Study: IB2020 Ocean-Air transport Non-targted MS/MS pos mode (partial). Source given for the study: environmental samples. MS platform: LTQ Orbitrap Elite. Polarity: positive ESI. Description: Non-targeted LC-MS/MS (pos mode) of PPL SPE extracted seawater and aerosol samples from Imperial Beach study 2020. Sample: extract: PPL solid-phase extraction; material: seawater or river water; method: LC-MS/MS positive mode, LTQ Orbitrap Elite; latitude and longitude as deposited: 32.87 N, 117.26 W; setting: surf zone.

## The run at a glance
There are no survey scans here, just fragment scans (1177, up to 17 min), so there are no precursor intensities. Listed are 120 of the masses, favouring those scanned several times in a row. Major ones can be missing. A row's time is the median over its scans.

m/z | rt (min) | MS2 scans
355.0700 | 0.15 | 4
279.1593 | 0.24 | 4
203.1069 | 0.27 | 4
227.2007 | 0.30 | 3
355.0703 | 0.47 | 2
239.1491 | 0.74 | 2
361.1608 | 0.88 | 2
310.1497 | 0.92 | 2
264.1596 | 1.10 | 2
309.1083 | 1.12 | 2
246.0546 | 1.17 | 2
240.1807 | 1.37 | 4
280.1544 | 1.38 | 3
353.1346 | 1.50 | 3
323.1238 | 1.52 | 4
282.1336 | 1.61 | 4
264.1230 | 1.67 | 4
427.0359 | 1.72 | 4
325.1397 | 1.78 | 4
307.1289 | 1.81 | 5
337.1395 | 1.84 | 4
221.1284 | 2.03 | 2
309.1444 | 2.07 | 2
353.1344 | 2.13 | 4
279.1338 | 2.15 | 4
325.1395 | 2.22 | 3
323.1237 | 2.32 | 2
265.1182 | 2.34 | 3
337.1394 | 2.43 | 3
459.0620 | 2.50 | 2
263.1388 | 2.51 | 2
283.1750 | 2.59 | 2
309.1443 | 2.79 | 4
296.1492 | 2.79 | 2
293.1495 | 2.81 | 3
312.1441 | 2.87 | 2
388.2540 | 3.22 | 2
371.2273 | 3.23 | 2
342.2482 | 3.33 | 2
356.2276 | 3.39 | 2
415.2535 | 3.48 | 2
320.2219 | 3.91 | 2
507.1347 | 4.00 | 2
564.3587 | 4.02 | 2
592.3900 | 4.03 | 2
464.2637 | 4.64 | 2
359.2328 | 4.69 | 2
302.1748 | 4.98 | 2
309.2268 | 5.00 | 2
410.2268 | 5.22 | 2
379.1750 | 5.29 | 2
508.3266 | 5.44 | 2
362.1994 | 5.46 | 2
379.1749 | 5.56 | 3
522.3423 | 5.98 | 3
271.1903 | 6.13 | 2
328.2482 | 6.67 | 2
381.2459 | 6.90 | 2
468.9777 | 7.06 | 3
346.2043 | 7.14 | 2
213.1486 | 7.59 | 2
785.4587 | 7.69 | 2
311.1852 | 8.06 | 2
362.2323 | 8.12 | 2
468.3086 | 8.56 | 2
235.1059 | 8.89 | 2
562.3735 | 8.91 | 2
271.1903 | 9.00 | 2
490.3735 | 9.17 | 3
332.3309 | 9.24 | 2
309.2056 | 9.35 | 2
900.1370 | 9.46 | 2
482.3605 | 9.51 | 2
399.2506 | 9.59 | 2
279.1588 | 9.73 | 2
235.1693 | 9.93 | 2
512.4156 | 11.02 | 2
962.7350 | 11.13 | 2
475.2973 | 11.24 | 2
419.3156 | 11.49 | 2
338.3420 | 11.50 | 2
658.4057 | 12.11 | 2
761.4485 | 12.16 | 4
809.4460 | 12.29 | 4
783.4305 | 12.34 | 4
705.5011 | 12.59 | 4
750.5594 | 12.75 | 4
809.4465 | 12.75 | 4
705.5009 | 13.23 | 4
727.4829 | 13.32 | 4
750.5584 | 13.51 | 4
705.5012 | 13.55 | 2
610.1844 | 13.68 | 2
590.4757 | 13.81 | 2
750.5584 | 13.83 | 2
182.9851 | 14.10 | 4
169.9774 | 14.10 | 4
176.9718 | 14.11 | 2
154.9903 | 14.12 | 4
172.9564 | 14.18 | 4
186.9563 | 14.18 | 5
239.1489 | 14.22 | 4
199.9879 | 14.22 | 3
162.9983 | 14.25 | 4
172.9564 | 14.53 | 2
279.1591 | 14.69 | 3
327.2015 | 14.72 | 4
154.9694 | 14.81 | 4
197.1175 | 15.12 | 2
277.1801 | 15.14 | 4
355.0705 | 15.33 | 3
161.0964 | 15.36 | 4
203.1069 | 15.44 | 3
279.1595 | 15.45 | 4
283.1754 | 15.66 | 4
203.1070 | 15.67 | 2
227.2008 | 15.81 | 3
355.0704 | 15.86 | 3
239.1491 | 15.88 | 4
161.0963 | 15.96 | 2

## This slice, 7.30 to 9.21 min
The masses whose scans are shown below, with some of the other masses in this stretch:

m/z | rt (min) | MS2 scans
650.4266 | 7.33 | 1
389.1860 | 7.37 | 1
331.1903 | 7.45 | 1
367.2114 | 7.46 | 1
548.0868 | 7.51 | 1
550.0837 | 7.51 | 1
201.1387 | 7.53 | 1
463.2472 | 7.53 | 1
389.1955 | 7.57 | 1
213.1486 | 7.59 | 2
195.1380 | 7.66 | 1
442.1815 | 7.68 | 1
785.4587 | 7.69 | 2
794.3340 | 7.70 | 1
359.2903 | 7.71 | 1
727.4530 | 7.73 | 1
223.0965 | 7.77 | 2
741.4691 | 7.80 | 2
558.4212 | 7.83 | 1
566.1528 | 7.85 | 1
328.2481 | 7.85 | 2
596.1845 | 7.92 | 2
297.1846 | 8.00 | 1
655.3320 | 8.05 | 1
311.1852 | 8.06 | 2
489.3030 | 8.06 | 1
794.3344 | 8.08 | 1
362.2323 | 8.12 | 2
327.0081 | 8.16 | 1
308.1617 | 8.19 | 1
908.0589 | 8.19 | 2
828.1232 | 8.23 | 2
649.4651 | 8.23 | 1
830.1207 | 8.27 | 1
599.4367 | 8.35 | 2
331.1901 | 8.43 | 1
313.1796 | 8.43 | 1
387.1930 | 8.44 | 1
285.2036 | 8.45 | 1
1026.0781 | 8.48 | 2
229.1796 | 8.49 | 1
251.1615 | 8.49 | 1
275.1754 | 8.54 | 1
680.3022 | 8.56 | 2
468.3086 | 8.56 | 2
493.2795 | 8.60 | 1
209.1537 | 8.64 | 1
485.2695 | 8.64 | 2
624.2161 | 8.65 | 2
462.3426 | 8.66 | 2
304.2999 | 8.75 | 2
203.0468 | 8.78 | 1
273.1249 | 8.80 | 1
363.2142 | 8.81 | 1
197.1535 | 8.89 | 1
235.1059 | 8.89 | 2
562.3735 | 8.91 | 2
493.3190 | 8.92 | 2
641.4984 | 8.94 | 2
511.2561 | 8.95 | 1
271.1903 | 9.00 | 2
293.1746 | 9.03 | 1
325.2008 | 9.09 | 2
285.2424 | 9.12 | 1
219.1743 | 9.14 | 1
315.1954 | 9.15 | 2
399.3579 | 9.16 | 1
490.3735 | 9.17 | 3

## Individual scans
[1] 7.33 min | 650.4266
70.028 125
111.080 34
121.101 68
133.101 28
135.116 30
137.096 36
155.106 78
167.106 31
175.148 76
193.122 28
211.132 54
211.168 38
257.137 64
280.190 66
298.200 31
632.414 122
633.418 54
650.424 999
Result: Tentative composition C36H60NO9+. Confidence 0.61.
Peak assignments: 70.028 = C3H4NO+; 111.080 = C7H11O+; 121.101 = C9H13+; 133.101 = C10H13+; 135.116 = C10H15+; 137.096 = C9H13O+; 155.106 = C9H15O2+; 167.106 = C10H15O2+; 175.148 = C13H19+; 193.122 = C12H17O2+; 211.132 = C12H19O3+; 211.168 = C13H23O2+; 257.137 = C13H21O5+; 280.190 = C16H26NO3+; 298.200 = C16H28NO4+; 632.414 = C36H58NO8+ (H2O lost); 650.424 = C36H60NO9+ precursor

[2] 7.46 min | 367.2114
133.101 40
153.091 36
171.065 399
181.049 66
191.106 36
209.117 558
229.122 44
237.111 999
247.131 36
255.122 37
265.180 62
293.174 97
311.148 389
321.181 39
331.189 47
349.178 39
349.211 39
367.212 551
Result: Mass differences fit C4H8 to 311.148. Formula candidates: C20H31O6+, score 0.82. If C20H31O6+: peaks explained: 331.189 C20H27O4+, 311.148 C16H23O6+, 293.174 C17H25O4+, 265.180 C16H25O3+, 237.111 C13H17O4+, 209.117 C12H17O3+, 181.049 C9H9O4+, 171.065 C8H11O4+. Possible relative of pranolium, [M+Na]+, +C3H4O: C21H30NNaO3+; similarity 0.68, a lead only.

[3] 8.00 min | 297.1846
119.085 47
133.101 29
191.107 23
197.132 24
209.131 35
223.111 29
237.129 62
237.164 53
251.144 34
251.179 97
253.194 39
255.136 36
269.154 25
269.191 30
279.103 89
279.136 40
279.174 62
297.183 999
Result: The ion is C20H25O2+. Confidence 0.99.
Peak assignments: 119.085 = C9H11+ (C11H14O2 lost); 133.101 = C10H13+ (C10H12O2 lost); 191.107 = C12H15O2+ (C8H10 lost); 197.132 = C15H17+ (C5H8O2 lost); 209.131 = C16H17+ (C4H8O2 lost); 223.111 = C16H15O+ (C4H10O lost); 251.179 = C19H23+ (CH2O2 lost); 253.194 = C19H25+ (CO2 lost); 279.174 = C20H23O+ (H2O lost); 297.183 = C20H25O2+ precursor

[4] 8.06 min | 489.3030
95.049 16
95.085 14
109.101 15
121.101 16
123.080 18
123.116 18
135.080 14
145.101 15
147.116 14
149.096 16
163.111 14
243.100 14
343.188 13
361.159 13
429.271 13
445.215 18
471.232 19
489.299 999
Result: C23H46NaO9+; most likely C23H46O9 as [M+Na]+. No structure assigned. This ion alone may not settle the call. Confidence 0.75.
Peak assignments: 95.049 = C6H7O+; 95.085 = C7H11+; 109.101 = C8H13+; 121.101 = C9H13+; 123.080 = C8H11O+; 123.116 = C9H15+; 135.080 = C9H11O+; 145.101 = C11H13+; 147.116 = C11H15+; 149.096 = C10H13O+; 163.111 = C11H15O+; 489.299 = C23H46NaO9+ precursor

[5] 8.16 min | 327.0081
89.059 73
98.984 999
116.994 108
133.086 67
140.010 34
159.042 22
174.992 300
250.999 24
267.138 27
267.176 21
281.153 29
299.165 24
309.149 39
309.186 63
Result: The ion is C9H19Cl3O4P+. Confidence 0.98. Likely class: Organic phosphoric acids and derivatives.
Ranked candidates for C9H18Cl3O4P [M+H]+: Tris(1-chloro-2-propyl)phosphate, CC(CCl)OP(=O)(OC(C)CCl)OC(C)CCl, p=0.28; bis(1-chloropropan-2-yl) 2-chloropropyl phosphate, CC(Cl)COP(=O)(OC(C)CCl)OC(C)CCl, p=0.05; Tris(2-chloropropyl) phosphate, CC(Cl)COP(=O)(OCC(C)Cl)OCC(C)Cl, p=0.04; none of these, p=0.63

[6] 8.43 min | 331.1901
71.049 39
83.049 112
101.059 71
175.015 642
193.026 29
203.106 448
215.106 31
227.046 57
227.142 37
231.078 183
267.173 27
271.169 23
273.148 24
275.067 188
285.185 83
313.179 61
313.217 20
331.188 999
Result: The ion is C20H27O4+.

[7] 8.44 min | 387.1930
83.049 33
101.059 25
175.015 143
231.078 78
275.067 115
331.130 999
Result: Tentative composition C21H32KO4+. This ion alone may not settle the call. Confidence 0.63.
Peak assignments: 175.015 = C8H8KO2+; 231.078 = C12H16KO2+ (C9H16O2 lost); 275.067 = C13H16KO4+ (C8H16 lost); 331.130 = C17H24KO4+ (C4H8 lost)

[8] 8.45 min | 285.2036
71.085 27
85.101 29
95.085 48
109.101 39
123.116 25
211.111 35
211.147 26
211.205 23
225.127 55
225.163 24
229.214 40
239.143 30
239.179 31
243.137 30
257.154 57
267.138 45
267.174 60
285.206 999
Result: By mass alone: 123.116 C9H15+, 109.101 C8H13+, 95.085 C7H11+, 85.101 C6H13+, 71.085 C5H11+.

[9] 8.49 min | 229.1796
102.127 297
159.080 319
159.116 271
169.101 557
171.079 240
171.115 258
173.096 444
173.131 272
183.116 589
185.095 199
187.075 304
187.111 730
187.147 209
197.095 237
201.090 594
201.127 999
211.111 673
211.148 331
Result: By mass alone: 173.131 C13H17+, 159.116 C12H15+.

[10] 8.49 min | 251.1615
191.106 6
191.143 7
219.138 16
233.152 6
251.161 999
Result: Tentative composition C13H24NaO3+.

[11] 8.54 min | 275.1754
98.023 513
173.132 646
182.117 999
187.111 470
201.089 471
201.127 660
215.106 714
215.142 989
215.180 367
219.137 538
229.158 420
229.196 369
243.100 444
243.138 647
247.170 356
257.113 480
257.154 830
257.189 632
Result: Tentative composition C16H23N2O2+. A better scan would help confirm this.

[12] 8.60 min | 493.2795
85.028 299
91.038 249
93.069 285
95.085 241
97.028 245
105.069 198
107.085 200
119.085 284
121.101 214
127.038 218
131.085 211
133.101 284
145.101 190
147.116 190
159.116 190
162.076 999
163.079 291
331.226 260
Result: The ion is C27H41O8+. Confidence 0.97.
Peak assignments: 85.028 = C4H5O2+; 91.038 = C3H7O3+; 93.069 = C7H9+; 95.085 = C7H11+; 97.028 = C5H5O2+; 105.069 = C8H9+; 107.085 = C8H11+; 119.085 = C9H11+; 121.101 = C9H13+; 127.038 = C6H7O3+; 131.085 = C10H11+; 133.101 = C10H13+; 145.101 = C11H13+; 147.116 = C11H15+; 159.116 = C12H15+; 331.226 = C21H31O3+ (C6H10O5 lost)

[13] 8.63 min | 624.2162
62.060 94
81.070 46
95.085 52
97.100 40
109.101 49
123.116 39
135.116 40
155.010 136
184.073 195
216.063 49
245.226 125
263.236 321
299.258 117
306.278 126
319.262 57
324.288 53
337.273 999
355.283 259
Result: By mass alone: 95.085 C7H11+, 62.060 C2H8NO+. Formula candidates: C24H39N3O14P+, score 0.09.

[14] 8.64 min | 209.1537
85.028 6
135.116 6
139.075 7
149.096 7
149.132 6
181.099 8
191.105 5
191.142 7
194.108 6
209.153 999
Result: The ion is C13H21O2+. Confidence 0.98.
Peak assignments: 85.028 = C4H5O2+ (C9H16 lost); 135.116 = C10H15+ (C3H6O2 lost); 139.075 = C8H11O2+ (C5H10 lost); 149.096 = C10H13O+ (C3H8O lost); 149.132 = C11H17+ (C2H4O2 lost); 191.142 = C13H19O+ (H2O lost); 209.153 = C13H21O2+ precursor
Ranked candidates for C13H20O2 [M+H]+: 5-nonylidenefuran-2-one, CCCCCCCCC=C1C=CC(=O)O1, p=0.14; none of these, p=0.86

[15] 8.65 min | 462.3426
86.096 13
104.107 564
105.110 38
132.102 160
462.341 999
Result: [M+H]+ of C24H47NO7; a weak lead is LDGCC 14:0, CCCCCCCCCCCCCC(=O)OCC(O)COC(OCC[N+](C)(C)C)C(=O)[O-] or something close to it. Confidence 0.63.
Peak assignments: 104.107 = C5H14NO+; 132.102 = C6H14NO2+; 462.341 = C24H48NO7+ precursor

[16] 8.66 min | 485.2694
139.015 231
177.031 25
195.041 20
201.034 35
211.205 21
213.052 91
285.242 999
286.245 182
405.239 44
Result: Formula candidates: C22H46O7PS+, score 0.48.

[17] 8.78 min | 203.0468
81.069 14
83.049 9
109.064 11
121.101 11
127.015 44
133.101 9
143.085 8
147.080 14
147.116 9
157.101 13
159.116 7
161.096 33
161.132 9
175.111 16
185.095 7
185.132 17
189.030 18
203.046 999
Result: Tentative composition C8H12O4P+.

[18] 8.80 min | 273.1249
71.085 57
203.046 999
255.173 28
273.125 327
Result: Tentative composition C15H22KO2+. This ion alone may not settle the call. Confidence 0.63.
Peak assignments: 71.085 = C5H11+; 203.046 = C10H12KO2+ (C5H10 lost); 273.125 = C15H22KO2+ precursor

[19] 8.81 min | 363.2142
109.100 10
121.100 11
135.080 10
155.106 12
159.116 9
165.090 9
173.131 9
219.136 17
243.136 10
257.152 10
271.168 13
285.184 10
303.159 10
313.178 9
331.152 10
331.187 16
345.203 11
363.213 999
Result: Tentative composition C19H32NaO5+. Confidence 0.63.
Peak assignments: 109.100 = C8H13+; 121.100 = C9H13+; 135.080 = C9H11O+; 155.106 = C9H15O2+; 159.116 = C12H15+; 165.090 = C10H13O2+ (C9H19NaO3 lost); 173.131 = C13H17+; 243.136 = C14H20NaO2+ (C5H12O3 lost); 257.152 = C17H21O2+; 271.168 = C18H23O2+; 285.184 = C19H25O2+; 331.187 = C18H28NaO4+ (CH4O lost); 345.203 = C19H30NaO4+ (H2O lost); 363.213 = C19H32NaO5+ precursor

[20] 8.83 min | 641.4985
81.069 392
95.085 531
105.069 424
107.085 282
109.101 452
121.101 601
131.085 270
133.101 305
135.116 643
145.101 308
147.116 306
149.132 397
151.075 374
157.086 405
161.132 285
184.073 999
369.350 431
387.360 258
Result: By mass alone: 161.132 C12H17+, 157.086 C8H13O3+, 151.075 C9H11O2+, 149.132 C11H17+, 147.116 C11H15+, 145.101 C11H13+, 135.116 C10H15+, 133.101 C10H13+, 131.085 C10H11+, 121.101 C9H13+, 109.101 C8H13+, 107.085 C8H11+, 105.069 C8H9+, 95.085 C7H11+, 81.069 C6H9+.

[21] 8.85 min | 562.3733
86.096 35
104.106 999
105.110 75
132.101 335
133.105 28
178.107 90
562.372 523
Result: [M+H]+ of C32H51NO7; a weak lead is LDGCC 22:6, CCC=CCC=CCC=CCC=CCC=CCC=CCCC(=O)OCC(O)COC(OCC[N+](C)(C)C)C(=O)[O-] or something close to it. Confidence 0.65.
Peak assignments: 104.106 = C5H14NO+; 132.101 = C6H14NO2+; 178.107 = C7H16NO4+; 562.372 = C32H52NO7+ precursor

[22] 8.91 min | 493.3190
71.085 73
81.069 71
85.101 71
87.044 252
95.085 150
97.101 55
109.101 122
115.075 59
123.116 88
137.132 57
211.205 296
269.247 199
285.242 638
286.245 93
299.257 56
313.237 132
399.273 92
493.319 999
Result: Formula candidates: C25H49O7S+, score 0.80. The first would be C25H48O7S as [M+H]+. If C25H49O7S+: peaks explained: 399.273 C22H39O6+, 313.237 C18H33O4+, 299.257 C18H35O3+, 285.242 C17H33O3+, 269.247 C17H33O2+, 211.205 C14H27O+, 137.132 C10H17+, 123.116 C9H15+, 115.075 C6H11O2+, 109.101 C8H13+, 97.101 C7H13+, 95.085 C7H11+, 87.044 C4H7O2+, 85.101 C6H13+, 81.069 C6H9+, 71.085 C5H11+.

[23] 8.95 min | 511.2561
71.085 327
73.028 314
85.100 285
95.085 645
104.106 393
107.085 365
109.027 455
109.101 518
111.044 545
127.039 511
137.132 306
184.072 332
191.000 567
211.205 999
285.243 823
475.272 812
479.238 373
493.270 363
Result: By mass alone: 137.132 C10H17+, 127.039 C6H7O3+, 111.044 C6H7O2+, 109.101 C8H13+, 107.085 C8H11+, 104.106 C5H14NO+, 95.085 C7H11+, 85.100 C6H13+, 73.028 C3H5O2+, 71.085 C5H11+.

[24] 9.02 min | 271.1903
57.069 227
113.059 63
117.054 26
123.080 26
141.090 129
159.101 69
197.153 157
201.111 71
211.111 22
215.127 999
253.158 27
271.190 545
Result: C15H27O4+; most likely C15H26O4 as [M+H]+. No structure assigned. Confidence 0.87.
Peak assignments: 57.069 = C4H9+; 113.059 = C6H9O2+ (C9H18O2 lost); 141.090 = C8H13O2+ (C7H14O2 lost); 159.101 = C8H15O3+ (C7H12O lost); 197.153 = C12H21O2+ (C3H6O2 lost); 201.111 = C10H17O4+ (C5H10 lost); 215.127 = C11H19O4+ (C4H8 lost); 271.190 = C15H27O4+ precursor

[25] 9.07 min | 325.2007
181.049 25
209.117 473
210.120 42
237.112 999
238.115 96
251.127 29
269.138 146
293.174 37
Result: C18H29O5+; most likely C18H28O5 as [M+H]+. No structure assigned. Confidence 0.82.
Peak assignments: 209.117 = C12H17O3+ (C6H12O2 lost); 237.112 = C13H17O4+ (C5H12O lost); 269.138 = C14H21O5+ (C4H8 lost)

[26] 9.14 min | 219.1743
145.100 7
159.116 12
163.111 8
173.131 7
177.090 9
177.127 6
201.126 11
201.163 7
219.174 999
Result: The ion is C15H23O+. Confidence 1.00.
Peak assignments: 145.100 = C11H13+ (C4H10O lost); 159.116 = C12H15+ (C3H8O lost); 163.111 = C11H15O+ (C4H8 lost); 173.131 = C13H17+ (C2H6O lost); 177.127 = C12H17O+ (C3H6 lost); 201.163 = C15H21+ (H2O lost); 219.174 = C15H23O+ precursor

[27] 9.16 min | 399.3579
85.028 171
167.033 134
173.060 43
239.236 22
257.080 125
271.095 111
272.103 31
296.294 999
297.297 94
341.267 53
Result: [M+H]+ of C23H46N2O3; probably pendecamaine, CCCCCCCCCCCCCCCC(=O)NCCC[N+](C)(C)CC(=O)[O-] or a near isomer. Confidence 0.78.
Peak assignments: 85.028 = C4H5O2+; 296.294 = C19H38NO+ (C4H9NO2 lost)

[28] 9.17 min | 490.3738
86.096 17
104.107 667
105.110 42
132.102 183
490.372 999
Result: [M+H]+ of C26H51NO7; probably LDGCC 16:0, CCCCCCCCCCCCCCCC(=O)OCC(O)COC(OCC[N+](C)(C)C)C(=O)[O-] or a near isomer. Confidence 0.84.
Peak assignments: 104.107 = C5H14NO+; 132.102 = C6H14NO2+; 490.372 = C26H52NO7+ precursor

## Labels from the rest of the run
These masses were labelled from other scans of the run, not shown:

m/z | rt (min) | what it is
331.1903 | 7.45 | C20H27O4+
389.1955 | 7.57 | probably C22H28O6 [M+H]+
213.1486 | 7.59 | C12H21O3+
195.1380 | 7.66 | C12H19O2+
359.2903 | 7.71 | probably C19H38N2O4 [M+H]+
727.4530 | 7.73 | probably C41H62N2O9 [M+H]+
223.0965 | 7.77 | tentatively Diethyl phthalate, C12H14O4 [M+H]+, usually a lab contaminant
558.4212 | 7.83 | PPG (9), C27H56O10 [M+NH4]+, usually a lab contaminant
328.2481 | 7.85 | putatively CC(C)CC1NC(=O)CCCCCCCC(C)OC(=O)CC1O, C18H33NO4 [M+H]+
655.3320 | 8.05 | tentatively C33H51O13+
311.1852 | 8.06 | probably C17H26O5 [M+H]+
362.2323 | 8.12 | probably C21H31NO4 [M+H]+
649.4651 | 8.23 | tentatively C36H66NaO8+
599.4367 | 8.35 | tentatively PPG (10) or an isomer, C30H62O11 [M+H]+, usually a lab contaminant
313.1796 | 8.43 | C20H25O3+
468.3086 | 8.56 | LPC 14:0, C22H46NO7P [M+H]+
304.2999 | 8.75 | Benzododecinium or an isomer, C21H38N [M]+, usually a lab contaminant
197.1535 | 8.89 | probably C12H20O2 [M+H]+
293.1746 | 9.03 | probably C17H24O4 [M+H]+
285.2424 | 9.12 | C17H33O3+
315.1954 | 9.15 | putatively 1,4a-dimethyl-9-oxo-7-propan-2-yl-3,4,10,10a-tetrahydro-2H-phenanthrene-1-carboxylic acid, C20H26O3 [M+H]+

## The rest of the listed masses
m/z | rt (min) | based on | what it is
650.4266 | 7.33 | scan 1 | tentatively C36H60NO9+
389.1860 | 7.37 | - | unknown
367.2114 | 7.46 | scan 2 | unknown
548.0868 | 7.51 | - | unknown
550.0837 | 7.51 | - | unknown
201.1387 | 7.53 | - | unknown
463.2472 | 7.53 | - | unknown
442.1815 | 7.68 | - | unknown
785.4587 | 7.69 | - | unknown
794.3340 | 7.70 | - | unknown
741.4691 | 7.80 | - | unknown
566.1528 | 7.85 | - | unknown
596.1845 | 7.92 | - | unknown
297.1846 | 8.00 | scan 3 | C20H25O2+
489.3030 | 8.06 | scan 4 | probably C23H46O9 [M+Na]+
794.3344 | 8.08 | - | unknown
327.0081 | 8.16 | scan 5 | C9H19Cl3O4P+
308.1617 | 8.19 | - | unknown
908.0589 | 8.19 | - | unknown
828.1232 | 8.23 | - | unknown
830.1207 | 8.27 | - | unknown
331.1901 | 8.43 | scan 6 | probably C20H27O4+
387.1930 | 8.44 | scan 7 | tentatively C21H32KO4+
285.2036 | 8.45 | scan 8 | unknown
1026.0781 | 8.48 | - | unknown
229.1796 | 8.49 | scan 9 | unknown
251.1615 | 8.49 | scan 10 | tentatively C13H24NaO3+
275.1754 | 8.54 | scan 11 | tentatively C16H23N2O2+
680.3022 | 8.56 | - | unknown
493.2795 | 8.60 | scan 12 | C27H41O8+
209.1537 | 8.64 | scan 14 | C13H21O2+
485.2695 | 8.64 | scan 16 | unknown
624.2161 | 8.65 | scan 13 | unknown
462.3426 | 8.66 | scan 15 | tentatively LDGCC 14:0 or an isomer, C24H47NO7 [M+H]+
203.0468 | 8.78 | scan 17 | tentatively C8H12O4P+
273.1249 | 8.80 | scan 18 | tentatively C15H22KO2+
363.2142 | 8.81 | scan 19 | tentatively C19H32NaO5+
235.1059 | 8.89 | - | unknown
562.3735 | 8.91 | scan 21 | tentatively LDGCC 22:6 or an isomer, C32H51NO7 [M+H]+
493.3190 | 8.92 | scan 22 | unknown
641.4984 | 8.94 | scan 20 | unknown
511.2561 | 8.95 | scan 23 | unknown
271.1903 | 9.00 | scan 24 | probably C15H26O4 [M+H]+
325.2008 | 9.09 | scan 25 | probably C18H28O5 [M+H]+
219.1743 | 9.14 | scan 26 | C15H23O+
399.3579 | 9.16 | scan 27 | likely pendecamaine or an isomer, C23H46N2O3 [M+H]+, usually a lab contaminant
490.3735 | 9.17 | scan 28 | likely LDGCC 16:0 or an isomer, C26H51NO7 [M+H]+